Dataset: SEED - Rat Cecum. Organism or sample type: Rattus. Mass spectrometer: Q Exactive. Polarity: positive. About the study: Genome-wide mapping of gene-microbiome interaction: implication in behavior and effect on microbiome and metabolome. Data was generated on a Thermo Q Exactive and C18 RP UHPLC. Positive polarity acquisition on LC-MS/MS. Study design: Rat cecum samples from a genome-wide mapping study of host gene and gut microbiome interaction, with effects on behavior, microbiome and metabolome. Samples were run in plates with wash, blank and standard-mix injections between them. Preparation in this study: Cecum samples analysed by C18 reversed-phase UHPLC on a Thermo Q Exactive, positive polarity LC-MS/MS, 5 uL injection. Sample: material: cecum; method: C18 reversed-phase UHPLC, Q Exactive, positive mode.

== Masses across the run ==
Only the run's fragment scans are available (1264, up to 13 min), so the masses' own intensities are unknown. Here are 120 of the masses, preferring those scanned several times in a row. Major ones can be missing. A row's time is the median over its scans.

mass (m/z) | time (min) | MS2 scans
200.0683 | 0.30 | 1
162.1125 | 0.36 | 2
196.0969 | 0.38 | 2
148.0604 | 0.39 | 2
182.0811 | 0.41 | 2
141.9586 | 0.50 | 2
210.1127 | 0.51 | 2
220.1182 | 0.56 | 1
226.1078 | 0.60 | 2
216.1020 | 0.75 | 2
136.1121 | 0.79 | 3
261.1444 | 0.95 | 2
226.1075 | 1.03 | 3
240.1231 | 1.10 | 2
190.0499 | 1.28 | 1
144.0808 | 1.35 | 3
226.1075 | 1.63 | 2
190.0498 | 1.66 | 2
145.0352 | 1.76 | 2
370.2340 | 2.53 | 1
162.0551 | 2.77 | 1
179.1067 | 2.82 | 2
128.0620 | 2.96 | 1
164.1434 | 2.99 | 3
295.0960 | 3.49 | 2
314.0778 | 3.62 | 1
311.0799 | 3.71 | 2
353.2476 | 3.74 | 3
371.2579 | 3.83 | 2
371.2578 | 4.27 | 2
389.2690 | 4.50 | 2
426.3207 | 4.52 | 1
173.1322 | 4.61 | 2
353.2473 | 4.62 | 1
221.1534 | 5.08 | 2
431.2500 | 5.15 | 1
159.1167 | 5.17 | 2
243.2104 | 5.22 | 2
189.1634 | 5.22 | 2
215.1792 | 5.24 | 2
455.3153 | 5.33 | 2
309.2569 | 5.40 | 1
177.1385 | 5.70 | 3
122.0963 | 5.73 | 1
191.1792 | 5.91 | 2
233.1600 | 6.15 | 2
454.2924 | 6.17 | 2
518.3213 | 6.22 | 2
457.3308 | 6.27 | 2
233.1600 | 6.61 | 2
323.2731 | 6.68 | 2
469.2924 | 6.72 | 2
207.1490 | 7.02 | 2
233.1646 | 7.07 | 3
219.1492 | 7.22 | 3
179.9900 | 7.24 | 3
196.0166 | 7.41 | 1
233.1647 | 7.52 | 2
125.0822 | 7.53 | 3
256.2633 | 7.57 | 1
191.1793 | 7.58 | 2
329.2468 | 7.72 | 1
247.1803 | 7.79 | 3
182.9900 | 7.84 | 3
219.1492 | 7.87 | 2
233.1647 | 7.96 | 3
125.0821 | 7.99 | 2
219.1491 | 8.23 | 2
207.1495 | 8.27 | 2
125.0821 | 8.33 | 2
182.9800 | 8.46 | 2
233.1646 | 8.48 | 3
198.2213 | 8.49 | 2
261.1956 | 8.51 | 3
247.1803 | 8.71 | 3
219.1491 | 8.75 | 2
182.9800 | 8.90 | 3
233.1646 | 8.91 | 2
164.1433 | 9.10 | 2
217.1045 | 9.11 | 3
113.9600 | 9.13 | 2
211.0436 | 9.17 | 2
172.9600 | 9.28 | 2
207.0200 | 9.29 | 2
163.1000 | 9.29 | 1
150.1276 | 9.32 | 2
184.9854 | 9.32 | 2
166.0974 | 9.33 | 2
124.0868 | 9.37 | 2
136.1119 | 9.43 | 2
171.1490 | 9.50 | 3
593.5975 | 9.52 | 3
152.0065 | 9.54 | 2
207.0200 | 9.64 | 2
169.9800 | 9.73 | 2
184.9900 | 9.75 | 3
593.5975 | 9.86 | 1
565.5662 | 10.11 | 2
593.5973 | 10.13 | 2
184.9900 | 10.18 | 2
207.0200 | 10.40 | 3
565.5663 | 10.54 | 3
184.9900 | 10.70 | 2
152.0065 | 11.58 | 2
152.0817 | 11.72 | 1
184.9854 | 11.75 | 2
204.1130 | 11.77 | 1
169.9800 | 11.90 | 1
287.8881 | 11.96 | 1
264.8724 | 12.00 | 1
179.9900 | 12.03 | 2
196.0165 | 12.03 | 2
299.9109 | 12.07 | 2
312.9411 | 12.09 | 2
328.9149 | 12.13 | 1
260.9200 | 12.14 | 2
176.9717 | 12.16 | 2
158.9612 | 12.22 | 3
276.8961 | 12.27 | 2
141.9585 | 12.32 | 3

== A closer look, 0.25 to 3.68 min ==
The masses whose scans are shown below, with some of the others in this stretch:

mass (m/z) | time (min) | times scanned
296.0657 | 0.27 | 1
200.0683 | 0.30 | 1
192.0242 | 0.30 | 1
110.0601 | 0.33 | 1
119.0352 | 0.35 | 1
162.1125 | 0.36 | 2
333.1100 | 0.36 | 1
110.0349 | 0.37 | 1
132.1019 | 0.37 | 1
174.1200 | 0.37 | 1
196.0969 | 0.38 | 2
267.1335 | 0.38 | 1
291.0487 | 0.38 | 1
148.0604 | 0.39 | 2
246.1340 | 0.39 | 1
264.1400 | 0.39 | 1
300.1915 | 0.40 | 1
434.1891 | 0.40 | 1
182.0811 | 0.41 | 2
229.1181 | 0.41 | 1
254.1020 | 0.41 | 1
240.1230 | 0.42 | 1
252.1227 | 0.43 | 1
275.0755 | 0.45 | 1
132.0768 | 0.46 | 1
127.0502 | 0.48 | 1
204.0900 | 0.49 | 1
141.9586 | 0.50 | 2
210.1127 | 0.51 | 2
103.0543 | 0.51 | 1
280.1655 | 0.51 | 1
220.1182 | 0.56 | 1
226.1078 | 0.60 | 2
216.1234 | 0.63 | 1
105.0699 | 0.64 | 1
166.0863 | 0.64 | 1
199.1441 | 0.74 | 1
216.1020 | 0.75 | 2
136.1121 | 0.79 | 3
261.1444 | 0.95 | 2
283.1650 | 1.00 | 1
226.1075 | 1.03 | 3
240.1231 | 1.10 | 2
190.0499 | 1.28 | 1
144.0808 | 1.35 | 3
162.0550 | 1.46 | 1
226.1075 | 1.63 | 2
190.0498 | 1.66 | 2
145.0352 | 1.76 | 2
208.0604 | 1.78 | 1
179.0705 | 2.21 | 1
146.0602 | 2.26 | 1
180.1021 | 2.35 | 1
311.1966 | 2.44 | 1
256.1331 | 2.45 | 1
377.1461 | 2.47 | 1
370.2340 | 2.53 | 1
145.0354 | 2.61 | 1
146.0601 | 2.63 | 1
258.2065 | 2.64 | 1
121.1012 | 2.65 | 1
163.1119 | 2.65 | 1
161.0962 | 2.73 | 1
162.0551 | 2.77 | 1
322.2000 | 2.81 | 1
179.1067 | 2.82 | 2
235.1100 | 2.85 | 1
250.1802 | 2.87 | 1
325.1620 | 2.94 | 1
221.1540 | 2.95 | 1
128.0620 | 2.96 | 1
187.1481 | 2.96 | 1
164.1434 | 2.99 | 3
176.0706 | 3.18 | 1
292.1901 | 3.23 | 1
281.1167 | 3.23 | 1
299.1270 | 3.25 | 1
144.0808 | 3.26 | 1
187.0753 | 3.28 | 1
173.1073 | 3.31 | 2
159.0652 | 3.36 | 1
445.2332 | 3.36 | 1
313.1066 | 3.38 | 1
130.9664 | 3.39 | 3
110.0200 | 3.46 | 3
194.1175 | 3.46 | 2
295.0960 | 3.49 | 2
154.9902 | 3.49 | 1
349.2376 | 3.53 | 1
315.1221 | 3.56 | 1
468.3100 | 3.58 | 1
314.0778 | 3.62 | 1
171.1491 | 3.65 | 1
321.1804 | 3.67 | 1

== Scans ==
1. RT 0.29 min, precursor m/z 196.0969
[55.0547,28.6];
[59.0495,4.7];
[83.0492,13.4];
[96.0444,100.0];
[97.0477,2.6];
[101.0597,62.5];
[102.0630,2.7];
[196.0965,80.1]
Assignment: Composition C10H14NO3+; not identified further. Confidence 0.99.
Peak formulas, by exact mass: 196.0965 C10H14NO3+ precursor | 101.0597 C5H9O2+ (loss of C5H5NO) | 96.0444 C5H6NO+ | 83.0492 C5H7O+ | 59.0495 C3H7O+ | 55.0547 C4H7+
Candidates for C10H13NO3 [M+H]+, with the chance of each: 5-(4-oxo-1-pyridinyl)pentanoic acid, O=C(O)CCCCn1ccc(=O)cc1 (14%) | O=C([O-])CCCC[n+]1cccc(O)c1 (in silico) (3%) | not listed (83%)

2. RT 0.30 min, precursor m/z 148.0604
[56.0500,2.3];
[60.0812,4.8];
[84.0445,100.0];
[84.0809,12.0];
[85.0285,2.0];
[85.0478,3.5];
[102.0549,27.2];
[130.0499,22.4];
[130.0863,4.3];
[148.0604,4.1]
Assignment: [M+H]+, C5H9NO4, OC(=O)CCC(N)C(=O)O, glutamic acid [level 2]. Belongs to Organic acids and derivatives / Carboxylic acids and derivatives.
Peak formulas, by exact mass: 148.0604 C5H10NO4+ precursor | 130.0499 C5H8NO3+ (loss of H2O) | 102.0549 C4H8NO2+ (loss of CH2O2) | 85.0285 C4H5O2+ (loss of CH5NO2) | 84.0445 C4H6NO+ (loss of CH2O2 + H2O) | 56.0500 C3H6N+ (loss of C2H4O4)

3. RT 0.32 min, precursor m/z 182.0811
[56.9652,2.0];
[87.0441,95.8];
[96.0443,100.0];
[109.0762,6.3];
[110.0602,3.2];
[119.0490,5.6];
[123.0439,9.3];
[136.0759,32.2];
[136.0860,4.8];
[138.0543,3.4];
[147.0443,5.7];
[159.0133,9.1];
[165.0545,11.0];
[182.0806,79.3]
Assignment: Composition C9H12NO3+; not identified further. Confidence 1.00.
Peak formulas, by exact mass: 182.0806 C9H12NO3+ precursor | 165.0545 C9H9O3+ (loss of NH3) | 147.0443 C9H7O2+ (loss of H2O + NH3) | 136.0759 C8H10NO+ (loss of CH2O2) | 123.0439 C7H7O2+ (loss of C2H5NO) | 119.0490 C8H7O+ (loss of CH5NO2) | 96.0443 C5H6NO+ (loss of C4H6O2) | 87.0441 C4H7O2+ (loss of C5H5NO)

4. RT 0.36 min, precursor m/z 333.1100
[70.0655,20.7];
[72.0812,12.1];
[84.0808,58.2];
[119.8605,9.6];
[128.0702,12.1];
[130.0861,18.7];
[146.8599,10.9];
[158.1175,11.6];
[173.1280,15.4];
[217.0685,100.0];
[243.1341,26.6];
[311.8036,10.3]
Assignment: By mass alone: 158.1175 C8H16NO2+, 130.0861 C6H12NO2+, 84.0808 C5H10N+, 72.0812 C4H10N+, 70.0655 C4H8N+. Commonly read as 84.0808 (lysine or pipecolate immonium), 70.0655 (proline immonium), though other structures fit.

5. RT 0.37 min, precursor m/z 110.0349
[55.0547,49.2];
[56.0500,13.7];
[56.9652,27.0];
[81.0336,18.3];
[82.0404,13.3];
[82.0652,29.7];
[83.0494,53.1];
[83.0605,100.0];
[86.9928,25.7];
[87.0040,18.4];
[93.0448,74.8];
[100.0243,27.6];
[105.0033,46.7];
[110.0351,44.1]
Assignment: Tentative composition C4H4N3O+. This spectrum alone may not be enough to confirm it.

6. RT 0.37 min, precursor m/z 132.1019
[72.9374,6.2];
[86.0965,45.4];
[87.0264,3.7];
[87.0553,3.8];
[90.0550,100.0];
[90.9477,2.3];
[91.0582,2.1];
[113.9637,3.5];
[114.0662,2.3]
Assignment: C6H14NO2+; most likely C6H13NO2 as [M+H]+. No structure assigned. Confidence 0.97. Class: Carboxylic acids and derivatives.
Peak formulas, by exact mass: 90.0550 C3H8NO2+ (loss of C3H6) | 86.0965 C5H12N+ (loss of CH2O2)
Candidates for C6H13NO2 [M+H]+, with the chance of each: 2-(propan-2-ylamino)propanoic acid, CC(C)NC(C)C(=O)O (5%) | Leucine, CC(C)CC(N)C(=O)O (5%) | not listed (90%)

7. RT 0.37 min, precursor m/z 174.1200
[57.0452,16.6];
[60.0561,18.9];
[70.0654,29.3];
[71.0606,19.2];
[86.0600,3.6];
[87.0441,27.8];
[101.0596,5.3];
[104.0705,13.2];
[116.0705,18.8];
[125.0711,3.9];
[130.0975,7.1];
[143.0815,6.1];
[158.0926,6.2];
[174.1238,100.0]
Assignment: No annotation.

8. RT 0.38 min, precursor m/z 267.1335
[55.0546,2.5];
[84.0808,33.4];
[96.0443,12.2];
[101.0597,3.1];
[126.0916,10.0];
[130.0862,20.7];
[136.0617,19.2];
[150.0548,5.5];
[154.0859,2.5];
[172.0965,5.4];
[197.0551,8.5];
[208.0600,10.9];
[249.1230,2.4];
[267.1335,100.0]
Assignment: Composition C13H19N2O4+; not identified further. This ion alone may not settle the call. Confidence 0.94.
Peak formulas, by exact mass: 267.1335 C13H19N2O4+ precursor | 249.1230 C13H17N2O3+ (loss of H2O) | 208.0600 C10H10NO4+ (loss of C3H9N) | 197.0551 C8H9N2O4+ (loss of C5H10) | 172.0965 C8H14NO3+ (loss of C5H5NO) | 154.0859 C8H12NO2+ | 150.0548 C8H8NO2+ | 130.0862 C6H12NO2+ | 126.0916 C7H12NO+ | 101.0597 C5H9O2+ | 96.0443 C5H6NO+ | 84.0808 C5H10N+ | 55.0546 C4H7+

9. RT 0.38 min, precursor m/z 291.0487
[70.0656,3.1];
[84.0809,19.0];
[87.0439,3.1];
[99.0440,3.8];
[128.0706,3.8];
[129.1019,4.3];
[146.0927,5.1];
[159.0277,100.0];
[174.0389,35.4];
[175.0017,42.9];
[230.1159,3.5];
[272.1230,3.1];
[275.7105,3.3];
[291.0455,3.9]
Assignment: Tentatively Deoxyinosine, O=c1[nH]cnc2c1ncn2C1CC(O)C(CO)O1 (C10H12N4O4, [M+K]+). Confidence 0.61.
Peak formulas, by exact mass: 291.0455 C10H12KN4O4+ precursor | 174.0389 C4H6N4O4+• | 84.0809 C5H10N+
Candidates for C10H12N4O4 [M+K]+, with the chance of each: Deoxyinosine, O=c1[nH]cnc2c1ncn2C1CC(O)C(CO)O1 (61%) | not listed (39%)

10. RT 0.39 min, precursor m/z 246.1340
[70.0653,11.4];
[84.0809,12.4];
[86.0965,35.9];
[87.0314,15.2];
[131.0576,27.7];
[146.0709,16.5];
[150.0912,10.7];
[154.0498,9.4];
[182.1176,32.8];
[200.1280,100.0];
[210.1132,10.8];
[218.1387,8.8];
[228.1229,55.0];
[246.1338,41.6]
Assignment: Composition C11H20NO5+; not identified further. Confidence 1.00. Class: Carboxylic acids and derivatives.
Peak formulas, by exact mass: 246.1338 C11H20NO5+ precursor | 228.1229 C11H18NO4+ (loss of H2O) | 218.1387 C10H20NO4+ (loss of CO) | 210.1132 C11H16NO3+ (loss of 2 H2O) | 200.1280 C10H18NO3+ (loss of CH2O2) | 182.1176 C10H16NO2+ (loss of CH2O2 + H2O) | 150.0912 C9H12NO+ | 86.0965 C5H12N+ | 84.0809 C5H10N+ | 70.0653 C4H8N+

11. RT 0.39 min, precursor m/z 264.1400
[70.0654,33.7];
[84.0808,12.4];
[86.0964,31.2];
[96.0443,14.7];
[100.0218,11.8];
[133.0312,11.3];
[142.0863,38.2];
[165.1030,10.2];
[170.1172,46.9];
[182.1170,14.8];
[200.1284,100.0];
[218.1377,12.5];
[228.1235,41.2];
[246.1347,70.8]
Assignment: By mass alone: 96.0443 C5H6NO+, 86.0964 C5H12N+, 84.0808 C5H10N+, 70.0654 C4H8N+. Commonly read as 86.0964 (leucine or isoleucine immonium), 70.0654 (proline immonium), though other structures fit.

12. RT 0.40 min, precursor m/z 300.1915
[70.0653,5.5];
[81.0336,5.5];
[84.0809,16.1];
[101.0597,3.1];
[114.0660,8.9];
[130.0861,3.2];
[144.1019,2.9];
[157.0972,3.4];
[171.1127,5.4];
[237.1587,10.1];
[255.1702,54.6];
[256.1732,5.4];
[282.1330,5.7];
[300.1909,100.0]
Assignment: Tentative composition C14H26N3O4+. This ion alone may not settle the call. Confidence 0.81.
Peak formulas, by exact mass: 300.1909 C14H26N3O4+ precursor | 255.1702 C13H23N2O3+ (loss of CH3NO) | 237.1587 C13H21N2O2+ (loss of CH5NO2) | 171.1127 C8H15N2O2+ | 157.0972 C7H13N2O2+ | 144.1019 C7H14NO2+ | 130.0861 C6H12NO2+ | 114.0660 C4H8N3O+ | 101.0597 C5H9O2+ | 84.0809 C5H10N+ | 81.0336 C5H5O+ | 70.0653 C4H8N+

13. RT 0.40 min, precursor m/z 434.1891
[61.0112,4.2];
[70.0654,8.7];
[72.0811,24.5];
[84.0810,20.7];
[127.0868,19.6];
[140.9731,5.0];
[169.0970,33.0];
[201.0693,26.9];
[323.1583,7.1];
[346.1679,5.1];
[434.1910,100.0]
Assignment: Tentative composition C17H32N5O4S2+. Confidence 0.64.
Peak formulas, by exact mass: 434.1910 C17H32N5O4S2+ precursor | 346.1679 C17H24N5OS+ | 169.0970 C8H13N2O2+ | 127.0868 C6H11N2O+ | 84.0810 C5H10N+ | 72.0811 C4H10N+ | 70.0654 C4H8N+ | 61.0112 C2H5S+

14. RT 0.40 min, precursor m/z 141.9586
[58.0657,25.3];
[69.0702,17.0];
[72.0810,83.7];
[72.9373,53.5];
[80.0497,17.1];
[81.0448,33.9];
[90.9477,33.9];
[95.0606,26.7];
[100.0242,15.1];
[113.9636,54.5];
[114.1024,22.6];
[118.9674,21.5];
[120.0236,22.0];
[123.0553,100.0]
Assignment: Likely iron adduct ion: FeC3H4NO2+. A better scan would help confirm this. Confidence 0.94.

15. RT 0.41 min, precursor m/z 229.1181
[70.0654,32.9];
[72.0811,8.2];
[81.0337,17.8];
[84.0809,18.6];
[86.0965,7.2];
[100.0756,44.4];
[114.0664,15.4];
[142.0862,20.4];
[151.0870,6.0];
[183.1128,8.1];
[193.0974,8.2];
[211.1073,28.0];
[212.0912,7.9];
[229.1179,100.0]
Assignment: Composition C10H17N2O4+; not identified further. Confidence 0.99.
Peak formulas, by exact mass: 229.1179 C10H17N2O4+ precursor | 212.0912 C10H14NO4+ (loss of NH3) | 211.1073 C10H15N2O3+ (loss of H2O) | 193.0974 C10H13N2O2+ (loss of 2 H2O) | 183.1128 C9H15N2O2+ (loss of CH2O2) | 151.0870 C8H11N2O+ (loss of C2H6O3) | 142.0862 C7H12NO2+ (loss of C3H5NO2) | 100.0756 C5H10NO+ | 86.0965 C5H12N+ | 84.0809 C5H10N+ | 81.0337 C5H5O+ | 72.0811 C4H10N+ | 70.0654 C4H8N+

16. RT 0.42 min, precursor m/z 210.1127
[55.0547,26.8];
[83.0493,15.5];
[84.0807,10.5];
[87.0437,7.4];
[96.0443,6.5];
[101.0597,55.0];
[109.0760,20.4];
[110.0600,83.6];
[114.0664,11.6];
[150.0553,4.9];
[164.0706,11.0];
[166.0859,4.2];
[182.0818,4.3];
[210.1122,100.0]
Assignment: Composition C11H16NO3+; not identified further. Confidence 0.99.
Peak formulas, by exact mass: 210.1122 C11H16NO3+ precursor | 182.0818 C9H12NO3+ (loss of C2H4) | 166.0859 C9H12NO2+ (loss of C2H4O) | 164.0706 C9H10NO2+ (loss of C2H6O) | 150.0553 C8H8NO2+ (loss of C3H8O) | 110.0600 C6H8NO+ | 101.0597 C5H9O2+ | 96.0443 C5H6NO+ | 87.0437 C4H7O2+ | 84.0807 C5H10N+ | 83.0493 C5H7O+ | 55.0547 C4H7+
Candidates for C11H15NO3 [M+H]+, with the chance of each: 5-(4-methyl-2-oxo-1-pyridinyl)pentanoic acid, Cc1ccn(CCCCC(=O)O)c(=O)c1 (6%) | 5-(3-methyl-2-oxo-1-pyridinyl)pentanoic acid, Cc1cccn(CCCCC(=O)O)c1=O (4%) | not listed (90%)

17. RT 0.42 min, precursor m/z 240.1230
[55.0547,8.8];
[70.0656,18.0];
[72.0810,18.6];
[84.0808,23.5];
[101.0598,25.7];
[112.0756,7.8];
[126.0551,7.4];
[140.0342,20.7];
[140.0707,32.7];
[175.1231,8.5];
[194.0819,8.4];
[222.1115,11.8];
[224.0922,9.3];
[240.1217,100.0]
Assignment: C12H18NO4+; most likely C12H17NO4 as [M+H]+. No structure assigned. Confidence 0.76.
Peak formulas, by exact mass: 240.1217 C12H18NO4+ precursor | 224.0922 C11H14NO4+ (loss of CH4) | 222.1115 C12H16NO3+ (loss of H2O) | 194.0819 C10H12NO3+ (loss of C2H6O) | 140.0707 C7H10NO2+ | 140.0342 C6H6NO3+ | 126.0551 C6H8NO2+ | 112.0756 C6H10NO+ | 101.0598 C5H9O2+ | 84.0808 C5H10N+ | 72.0810 C4H10N+ | 70.0656 C4H8N+ | 55.0547 C4H7+

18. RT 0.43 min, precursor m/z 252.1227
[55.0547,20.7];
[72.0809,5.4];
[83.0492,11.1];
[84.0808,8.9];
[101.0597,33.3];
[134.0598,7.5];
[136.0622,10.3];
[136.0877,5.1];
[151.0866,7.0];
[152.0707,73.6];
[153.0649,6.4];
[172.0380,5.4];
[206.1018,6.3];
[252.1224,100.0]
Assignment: Composition C13H18NO4+; not identified further. Confidence 0.99.
Peak formulas, by exact mass: 252.1224 C13H18NO4+ precursor | 152.0707 C8H10NO2+ | 134.0598 C8H8NO+ | 101.0597 C5H9O2+ | 84.0808 C5H10N+ | 83.0492 C5H7O+ | 72.0809 C4H10N+ | 55.0547 C4H7+

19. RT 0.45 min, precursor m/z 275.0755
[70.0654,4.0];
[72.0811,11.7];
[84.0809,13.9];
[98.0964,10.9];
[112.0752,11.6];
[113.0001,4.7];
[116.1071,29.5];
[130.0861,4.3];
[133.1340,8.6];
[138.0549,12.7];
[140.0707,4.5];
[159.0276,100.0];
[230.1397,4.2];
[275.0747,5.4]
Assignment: Appears at about the same time as scan 9, and the two masses fit one molecule, C10H12N4O4, as [M+K]+ there and [M+Na]+ here. Tentatively Deoxyinosine, O=c1[nH]cnc2c1ncn2C1CC(O)C(CO)O1 (C10H12N4O4, [M+Na]+). Confidence 0.58.
Peak formulas, by exact mass: 275.0747 C10H12N4NaO4+ precursor | 159.0276 C5H4N4NaO+ | 140.0707 C7H10NO2+ | 138.0549 C7H8NO2+ | 112.0752 C6H10NO+ | 84.0809 C5H10N+ | 72.0811 C4H10N+
Candidates for C10H12N4O4 [M+Na]+, with the chance of each: Deoxyinosine, O=c1[nH]cnc2c1ncn2C1CC(O)C(CO)O1 (58%) | not listed (42%)

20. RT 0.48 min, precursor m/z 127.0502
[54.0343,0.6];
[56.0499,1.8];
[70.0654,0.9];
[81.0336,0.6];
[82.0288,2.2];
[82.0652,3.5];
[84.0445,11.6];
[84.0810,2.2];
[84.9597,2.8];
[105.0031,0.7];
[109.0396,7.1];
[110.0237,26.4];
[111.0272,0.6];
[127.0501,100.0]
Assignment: [M+H]+, C5H6N2O2, c1(O)nc(O)ncc1C, Thymine [level 2] Stereochemistry is not determined. Class: Diazines.
Peak formulas, by exact mass: 127.0501 C5H7N2O2+ precursor | 110.0237 C5H4NO2+ (loss of NH3) | 109.0396 C5H5N2O+ (loss of H2O) | 84.0445 C4H6NO+ (loss of HNCO) | 82.0288 C4H4NO+ (loss of CH3NO) | 56.0499 C3H6N+ (loss of C2HNO2) | 54.0343 C3H4N+ (loss of C2H3NO2)

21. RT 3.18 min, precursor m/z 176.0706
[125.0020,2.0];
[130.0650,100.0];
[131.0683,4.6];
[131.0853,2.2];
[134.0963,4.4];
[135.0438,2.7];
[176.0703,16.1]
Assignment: [M+H]+ of C10H9NO2, probably Indole-3-acetic acid, O=C(O)Cc1c[nH]c2ccccc12. Confidence 0.76. Class: Indoles and derivatives.
Peak formulas, by exact mass: 176.0703 C10H10NO2+ precursor | 130.0650 C9H8N+ indolylmethyl (quinolinium)
Candidates for C10H9NO2 [M+H]+, with the chance of each: Indole-3-acetic acid, O=C(O)Cc1c[nH]c2ccccc12 (76%) | not listed (24%)

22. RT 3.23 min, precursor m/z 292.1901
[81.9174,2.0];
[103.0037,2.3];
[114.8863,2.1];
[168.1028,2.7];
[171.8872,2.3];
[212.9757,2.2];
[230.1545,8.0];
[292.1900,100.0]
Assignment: Tentative composition C17H26NO3+.

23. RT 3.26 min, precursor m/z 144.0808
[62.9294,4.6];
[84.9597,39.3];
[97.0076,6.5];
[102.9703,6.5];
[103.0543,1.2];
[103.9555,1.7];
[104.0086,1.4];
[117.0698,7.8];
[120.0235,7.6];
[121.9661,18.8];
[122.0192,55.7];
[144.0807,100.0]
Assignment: Composition C10H10N+; not identified further. Possibly formed in the source. Much of the strong signal is not assigned to this ion.

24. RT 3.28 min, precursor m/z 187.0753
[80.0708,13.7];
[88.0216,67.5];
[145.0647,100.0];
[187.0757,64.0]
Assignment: C12H11O2+; most likely C12H10O2 as [M+H]+. No structure assigned. Confidence 0.88.
Peak formulas, by exact mass: 187.0757 C12H11O2+ precursor | 145.0647 C10H9O+ (loss of C2H2O)
Candidates for C12H10O2 [M+H]+, with the chance of each: naphthalen-1-yl acetate, CC(=O)Oc1cccc2ccccc12 (12%) | 2-Naphthyl acetate, CC(=O)Oc1ccc2ccccc2c1 (9%) | 8-tricyclo[5.2.1.02,6]deca-1(9),2(6),3,7-tetraenyl acetate, CC(=O)OC1=C2CC(=C1)C1=C2CC=C1 (5%) | not listed (74%)

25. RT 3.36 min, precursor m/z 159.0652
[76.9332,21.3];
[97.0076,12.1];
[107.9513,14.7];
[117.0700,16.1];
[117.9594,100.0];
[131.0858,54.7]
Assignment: Tentative composition C7H11O4+. A better scan would help confirm this.

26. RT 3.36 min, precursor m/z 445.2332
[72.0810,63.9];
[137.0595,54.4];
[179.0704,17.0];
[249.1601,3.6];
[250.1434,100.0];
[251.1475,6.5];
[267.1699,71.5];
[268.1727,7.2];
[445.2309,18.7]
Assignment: Tentatively JBIR-94, COc1cc(CCC(=O)NCCCCNC(=O)CCc2ccc(O)c(OC)c2)ccc1O (C24H32N2O6, [M+H]+). Confidence 0.70. Class: Phenols.
Peak formulas, by exact mass: 445.2309 C24H33N2O6+ precursor | 267.1699 C14H23N2O3+ | 250.1434 C14H20NO3+ | 179.0704 C10H11O3+ | 137.0595 C8H9O2+ | 72.0810 C4H10N+
Candidates for C24H32N2O6 [M+H]+, with the chance of each: JBIR-94, COc1cc(CCC(=O)NCCCCNC(=O)CCc2ccc(O)c(OC)c2)ccc1O (70%) | not listed (30%)

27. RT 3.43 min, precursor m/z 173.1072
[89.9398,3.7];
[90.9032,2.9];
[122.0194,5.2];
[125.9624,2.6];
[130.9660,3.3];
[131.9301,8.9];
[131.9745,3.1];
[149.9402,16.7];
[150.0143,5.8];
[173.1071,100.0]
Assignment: Likely inorganic or metal-containing ion. A better scan would help confirm this. Confidence 0.78.

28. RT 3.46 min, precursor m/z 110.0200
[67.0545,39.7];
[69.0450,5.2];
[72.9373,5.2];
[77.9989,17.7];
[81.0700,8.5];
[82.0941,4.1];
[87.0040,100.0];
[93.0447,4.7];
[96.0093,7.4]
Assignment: Likely inorganic or metal-containing ion. A better scan would help confirm this. Confidence 0.90.

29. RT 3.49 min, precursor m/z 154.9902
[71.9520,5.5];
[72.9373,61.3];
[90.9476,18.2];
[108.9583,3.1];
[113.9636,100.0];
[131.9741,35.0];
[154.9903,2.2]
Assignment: Likely inorganic or metal-containing ion. Confidence 0.80.

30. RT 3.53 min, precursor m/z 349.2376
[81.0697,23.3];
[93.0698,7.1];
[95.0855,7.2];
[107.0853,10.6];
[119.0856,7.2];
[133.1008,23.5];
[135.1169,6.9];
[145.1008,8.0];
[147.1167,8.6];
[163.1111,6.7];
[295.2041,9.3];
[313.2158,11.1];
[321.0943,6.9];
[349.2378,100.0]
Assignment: Tentatively Alfadolone, CC12CC(=O)C3C(CCC4CC(O)CCC43C)C1CCC2C(=O)CO (C21H32O4, [M+H]+). Confidence 0.62. Class: Steroids and steroid derivatives.
Peak formulas, by exact mass: 349.2378 C21H33O4+ precursor | 313.2158 C21H29O2+ (loss of 2 H2O) | 163.1111 C11H15O+ | 147.1167 C11H15+ | 145.1008 C11H13+ | 135.1169 C10H15+ | 133.1008 C10H13+ | 119.0856 C9H11+ | 107.0853 C8H11+ | 95.0855 C7H11+ | 93.0698 C7H9+ | 81.0697 C6H9+
Candidates for C21H32O4 [M+H]+, with the chance of each: Alfadolone, CC12CC(=O)C3C(CCC4CC(O)CCC43C)C1CCC2C(=O)CO (62%) | CC(=O)C1(O)CCC2C3CCC4CC(O)CCC4(C)C3C(=O)CC21C (5%) | CC12CCC(O)CC1CCC1C2CCC2(C)C1CC1OC12C(=O)CO (4%) | not listed (29%)

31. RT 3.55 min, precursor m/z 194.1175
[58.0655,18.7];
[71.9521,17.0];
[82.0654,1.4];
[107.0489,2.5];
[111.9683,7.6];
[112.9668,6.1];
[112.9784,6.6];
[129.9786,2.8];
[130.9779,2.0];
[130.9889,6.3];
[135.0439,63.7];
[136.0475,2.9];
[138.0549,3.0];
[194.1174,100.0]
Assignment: C11H16NO2+; most likely C11H16NO2 as [M]+. No structure assigned. Confidence 0.81.
Peak formulas, by exact mass: 194.1174 C11H16NO2+ precursor | 138.0549 C7H8NO2+ (loss of C4H8) | 135.0439 C8H7O2+ (loss of C3H9N) | 58.0655 C3H8N+
Candidates for C11H16NO2 [M]+, with the chance of each: (4-carboxyphenyl)methyl-trimethylazanium, C[N+](C)(C)Cc1ccc(C(=O)O)cc1 (48%) | (3-carboxyphenyl)methyl-trimethylazanium, C[N+](C)(C)Cc1cccc(C(=O)O)c1 (3%) | not listed (49%)

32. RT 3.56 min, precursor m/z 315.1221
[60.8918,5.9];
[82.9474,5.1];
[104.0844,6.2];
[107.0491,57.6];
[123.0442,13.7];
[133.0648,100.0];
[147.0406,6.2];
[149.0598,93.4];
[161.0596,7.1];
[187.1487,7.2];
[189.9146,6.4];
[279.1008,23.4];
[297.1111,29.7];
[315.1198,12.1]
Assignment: C18H19O5+; most likely C18H18O5 as [M+H]+. No structure assigned. Confidence 0.94. Class: Furanoid lignans.
Peak formulas, by exact mass: 315.1198 C18H19O5+ precursor | 297.1111 C18H17O4+ (loss of H2O) | 279.1008 C18H15O3+ (loss of 2 H2O) | 161.0596 C10H9O2+ | 149.0598 C9H9O2+ | 133.0648 C9H9O+ | 123.0442 C7H7O2+ | 107.0491 C7H7O+
Candidates for C18H18O5 [M+H]+, with the chance of each: 5-Hydroxyenterolactone, O=C1OCC(Cc2cccc(O)c2)C1Cc1cc(O)cc(O)c1 (26%) | 4'-Hydroxyenterolactone, O=C1OCC(Cc2ccc(O)c(O)c2)C1Cc1cccc(O)c1 (10%) | 4-Hydroxyenterolactone, O=C1OCC(Cc2cccc(O)c2)C1Cc1ccc(O)c(O)c1 (8%) | 6'-Hydroxyenterolactone, O=C1OCC(Cc2cc(O)ccc2O)C1Cc1cccc(O)c1 (4%) | 6-Hydroxyenterolactone, O=C1OCC(Cc2cccc(O)c2)C1Cc1cc(O)ccc1O (4%) | not listed (48%)

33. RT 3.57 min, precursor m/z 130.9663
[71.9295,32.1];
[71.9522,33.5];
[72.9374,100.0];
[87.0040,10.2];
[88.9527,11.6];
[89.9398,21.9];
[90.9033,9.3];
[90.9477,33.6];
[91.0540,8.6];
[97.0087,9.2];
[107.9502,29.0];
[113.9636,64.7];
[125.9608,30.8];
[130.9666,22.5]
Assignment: Likely inorganic or metal-containing ion. Confidence 0.80.

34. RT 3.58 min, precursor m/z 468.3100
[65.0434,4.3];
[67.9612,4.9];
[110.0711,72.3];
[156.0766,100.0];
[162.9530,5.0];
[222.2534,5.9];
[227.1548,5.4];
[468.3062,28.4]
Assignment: By mass alone: 156.0766 C6H10N3O2+, 110.0711 C5H8N3+. Commonly read as 110.0711 (histidine immonium), though other structures fit.

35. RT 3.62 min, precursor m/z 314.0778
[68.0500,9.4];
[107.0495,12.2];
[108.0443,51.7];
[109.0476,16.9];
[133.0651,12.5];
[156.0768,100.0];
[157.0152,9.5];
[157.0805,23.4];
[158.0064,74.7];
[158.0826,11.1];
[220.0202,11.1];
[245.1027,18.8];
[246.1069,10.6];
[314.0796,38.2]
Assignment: By mass alone: 156.0768 C6H10N3O2+, 108.0443 C6H6NO+, 107.0495 C7H7O+, 68.0500 C4H6N+.

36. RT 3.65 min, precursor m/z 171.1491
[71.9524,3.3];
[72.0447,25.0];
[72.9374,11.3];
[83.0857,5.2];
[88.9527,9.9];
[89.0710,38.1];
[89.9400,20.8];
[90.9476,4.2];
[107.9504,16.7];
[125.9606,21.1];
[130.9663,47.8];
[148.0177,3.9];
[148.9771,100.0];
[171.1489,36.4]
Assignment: Tentative composition C9H19N2O+. Much of the strong signal is not assigned to this ion.

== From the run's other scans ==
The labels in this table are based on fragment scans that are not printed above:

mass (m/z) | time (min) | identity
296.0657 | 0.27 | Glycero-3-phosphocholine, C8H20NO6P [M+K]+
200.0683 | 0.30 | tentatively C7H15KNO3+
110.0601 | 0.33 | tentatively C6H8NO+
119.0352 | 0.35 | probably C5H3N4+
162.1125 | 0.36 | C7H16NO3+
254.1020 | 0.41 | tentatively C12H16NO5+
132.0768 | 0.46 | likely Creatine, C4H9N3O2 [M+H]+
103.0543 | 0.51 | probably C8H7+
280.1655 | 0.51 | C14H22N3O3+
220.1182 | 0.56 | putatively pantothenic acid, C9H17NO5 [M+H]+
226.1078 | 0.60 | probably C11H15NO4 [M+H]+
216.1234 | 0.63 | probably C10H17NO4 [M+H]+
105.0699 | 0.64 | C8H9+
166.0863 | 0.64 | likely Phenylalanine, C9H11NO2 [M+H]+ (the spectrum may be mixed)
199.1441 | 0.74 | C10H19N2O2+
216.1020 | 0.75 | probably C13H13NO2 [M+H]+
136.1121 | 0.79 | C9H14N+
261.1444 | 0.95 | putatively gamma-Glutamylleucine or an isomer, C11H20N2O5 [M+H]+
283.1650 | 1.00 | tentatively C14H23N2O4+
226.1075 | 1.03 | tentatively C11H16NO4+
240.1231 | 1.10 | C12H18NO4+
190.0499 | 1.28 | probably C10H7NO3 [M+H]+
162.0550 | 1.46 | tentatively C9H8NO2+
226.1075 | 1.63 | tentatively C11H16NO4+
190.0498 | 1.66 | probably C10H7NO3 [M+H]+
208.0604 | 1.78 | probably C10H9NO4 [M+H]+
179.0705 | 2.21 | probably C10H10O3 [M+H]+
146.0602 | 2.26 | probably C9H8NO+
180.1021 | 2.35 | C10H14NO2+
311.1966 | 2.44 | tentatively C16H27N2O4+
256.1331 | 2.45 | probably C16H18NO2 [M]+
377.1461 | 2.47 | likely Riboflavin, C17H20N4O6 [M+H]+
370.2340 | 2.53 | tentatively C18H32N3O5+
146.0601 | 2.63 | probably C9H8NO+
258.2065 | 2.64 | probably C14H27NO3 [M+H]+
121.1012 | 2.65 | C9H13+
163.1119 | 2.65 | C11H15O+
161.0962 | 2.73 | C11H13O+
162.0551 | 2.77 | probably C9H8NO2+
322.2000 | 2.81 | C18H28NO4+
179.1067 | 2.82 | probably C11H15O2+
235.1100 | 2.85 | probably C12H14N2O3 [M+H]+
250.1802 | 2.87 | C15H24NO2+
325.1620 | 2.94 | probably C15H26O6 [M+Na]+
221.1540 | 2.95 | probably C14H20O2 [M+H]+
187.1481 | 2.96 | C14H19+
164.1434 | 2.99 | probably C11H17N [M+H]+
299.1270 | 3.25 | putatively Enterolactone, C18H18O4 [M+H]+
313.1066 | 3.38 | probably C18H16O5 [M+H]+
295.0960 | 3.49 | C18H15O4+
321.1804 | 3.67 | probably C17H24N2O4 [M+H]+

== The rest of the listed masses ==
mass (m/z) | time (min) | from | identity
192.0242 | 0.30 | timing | probably [M+2Na-H]+ of the molecule that gives 148.0604 (putatively glutamic acid)
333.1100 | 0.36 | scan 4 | not assigned
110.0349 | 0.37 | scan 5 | tentatively C4H4N3O+
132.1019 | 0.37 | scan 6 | probably C6H13NO2 [M+H]+
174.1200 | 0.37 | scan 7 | not assigned
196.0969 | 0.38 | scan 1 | C10H14NO3+
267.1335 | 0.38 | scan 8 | probably C13H19N2O4+
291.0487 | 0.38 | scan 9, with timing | probably [M+K]+ of the molecule that gives 275.0755 (tentatively Deoxyinosine)
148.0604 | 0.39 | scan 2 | putatively glutamic acid, C5H9NO4 [M+H]+
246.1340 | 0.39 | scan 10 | C11H20NO5+
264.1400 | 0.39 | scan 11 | not assigned
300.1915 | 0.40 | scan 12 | tentatively C14H26N3O4+
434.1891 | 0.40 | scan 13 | tentatively C17H32N5O4S2+
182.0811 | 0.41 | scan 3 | C9H12NO3+
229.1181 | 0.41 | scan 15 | C10H17N2O4+
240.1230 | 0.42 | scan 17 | probably C12H17NO4 [M+H]+
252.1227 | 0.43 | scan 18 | C13H18NO4+
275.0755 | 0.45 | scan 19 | tentatively Deoxyinosine, C10H12N4O4 [M+Na]+
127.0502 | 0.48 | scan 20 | putatively Thymine, C5H6N2O2 [M+H]+
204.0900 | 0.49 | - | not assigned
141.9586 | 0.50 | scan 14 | probably an iron adduct ion
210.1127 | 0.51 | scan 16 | C11H16NO3+
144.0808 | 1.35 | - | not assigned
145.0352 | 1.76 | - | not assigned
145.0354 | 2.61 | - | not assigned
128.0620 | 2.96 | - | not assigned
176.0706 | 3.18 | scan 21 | likely Indole-3-acetic acid, C10H9NO2 [M+H]+
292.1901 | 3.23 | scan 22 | tentatively C17H26NO3+
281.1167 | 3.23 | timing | probably [M+H-H2O]+ of the molecule that gives 299.1270 (putatively Enterolactone)
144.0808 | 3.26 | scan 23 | probably C10H10N+ (the spectrum may be mixed)
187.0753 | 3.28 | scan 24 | probably C12H10O2 [M+H]+
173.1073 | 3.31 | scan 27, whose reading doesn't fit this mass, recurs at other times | not assigned (perhaps background, or a peak's tail)
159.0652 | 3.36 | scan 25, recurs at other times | tentatively C7H11O4+ (perhaps background, or a peak's tail)
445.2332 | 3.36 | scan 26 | tentatively JBIR-94, C24H32N2O6 [M+H]+
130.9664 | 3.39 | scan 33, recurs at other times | probably an inorganic or metal-containing ion (perhaps background, or a peak's tail)
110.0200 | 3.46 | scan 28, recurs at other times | probably an inorganic or metal-containing ion (perhaps background, or a peak's tail)
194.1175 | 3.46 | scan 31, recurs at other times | probably C11H16NO2 [M]+ (perhaps background, or a peak's tail)
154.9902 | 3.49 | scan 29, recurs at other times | probably an inorganic or metal-containing ion (perhaps background, or a peak's tail)
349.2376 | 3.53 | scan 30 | tentatively Alfadolone, C21H32O4 [M+H]+
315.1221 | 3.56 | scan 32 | probably C18H18O5 [M+H]+
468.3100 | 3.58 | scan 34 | not assigned
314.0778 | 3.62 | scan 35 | not assigned
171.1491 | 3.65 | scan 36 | tentatively C9H19N2O+ (the spectrum may be mixed)

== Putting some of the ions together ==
- At 0.39 min, 2 masses probably come from one molecule, putatively glutamic acid (C5H9NO4): 148.0604 [M+H]+ and 192.0242 [M+2Na-H]+.
- At 0.45 min, 2 masses probably come from one molecule, tentatively Deoxyinosine (C10H12N4O4): 275.0755 [M+Na]+ and 291.0487 [M+K]+.
- At 3.25 min, 2 masses probably come from one molecule, putatively Enterolactone (C18H18O4): 299.1270 [M+H]+ and 281.1167 [M+H-H2O]+.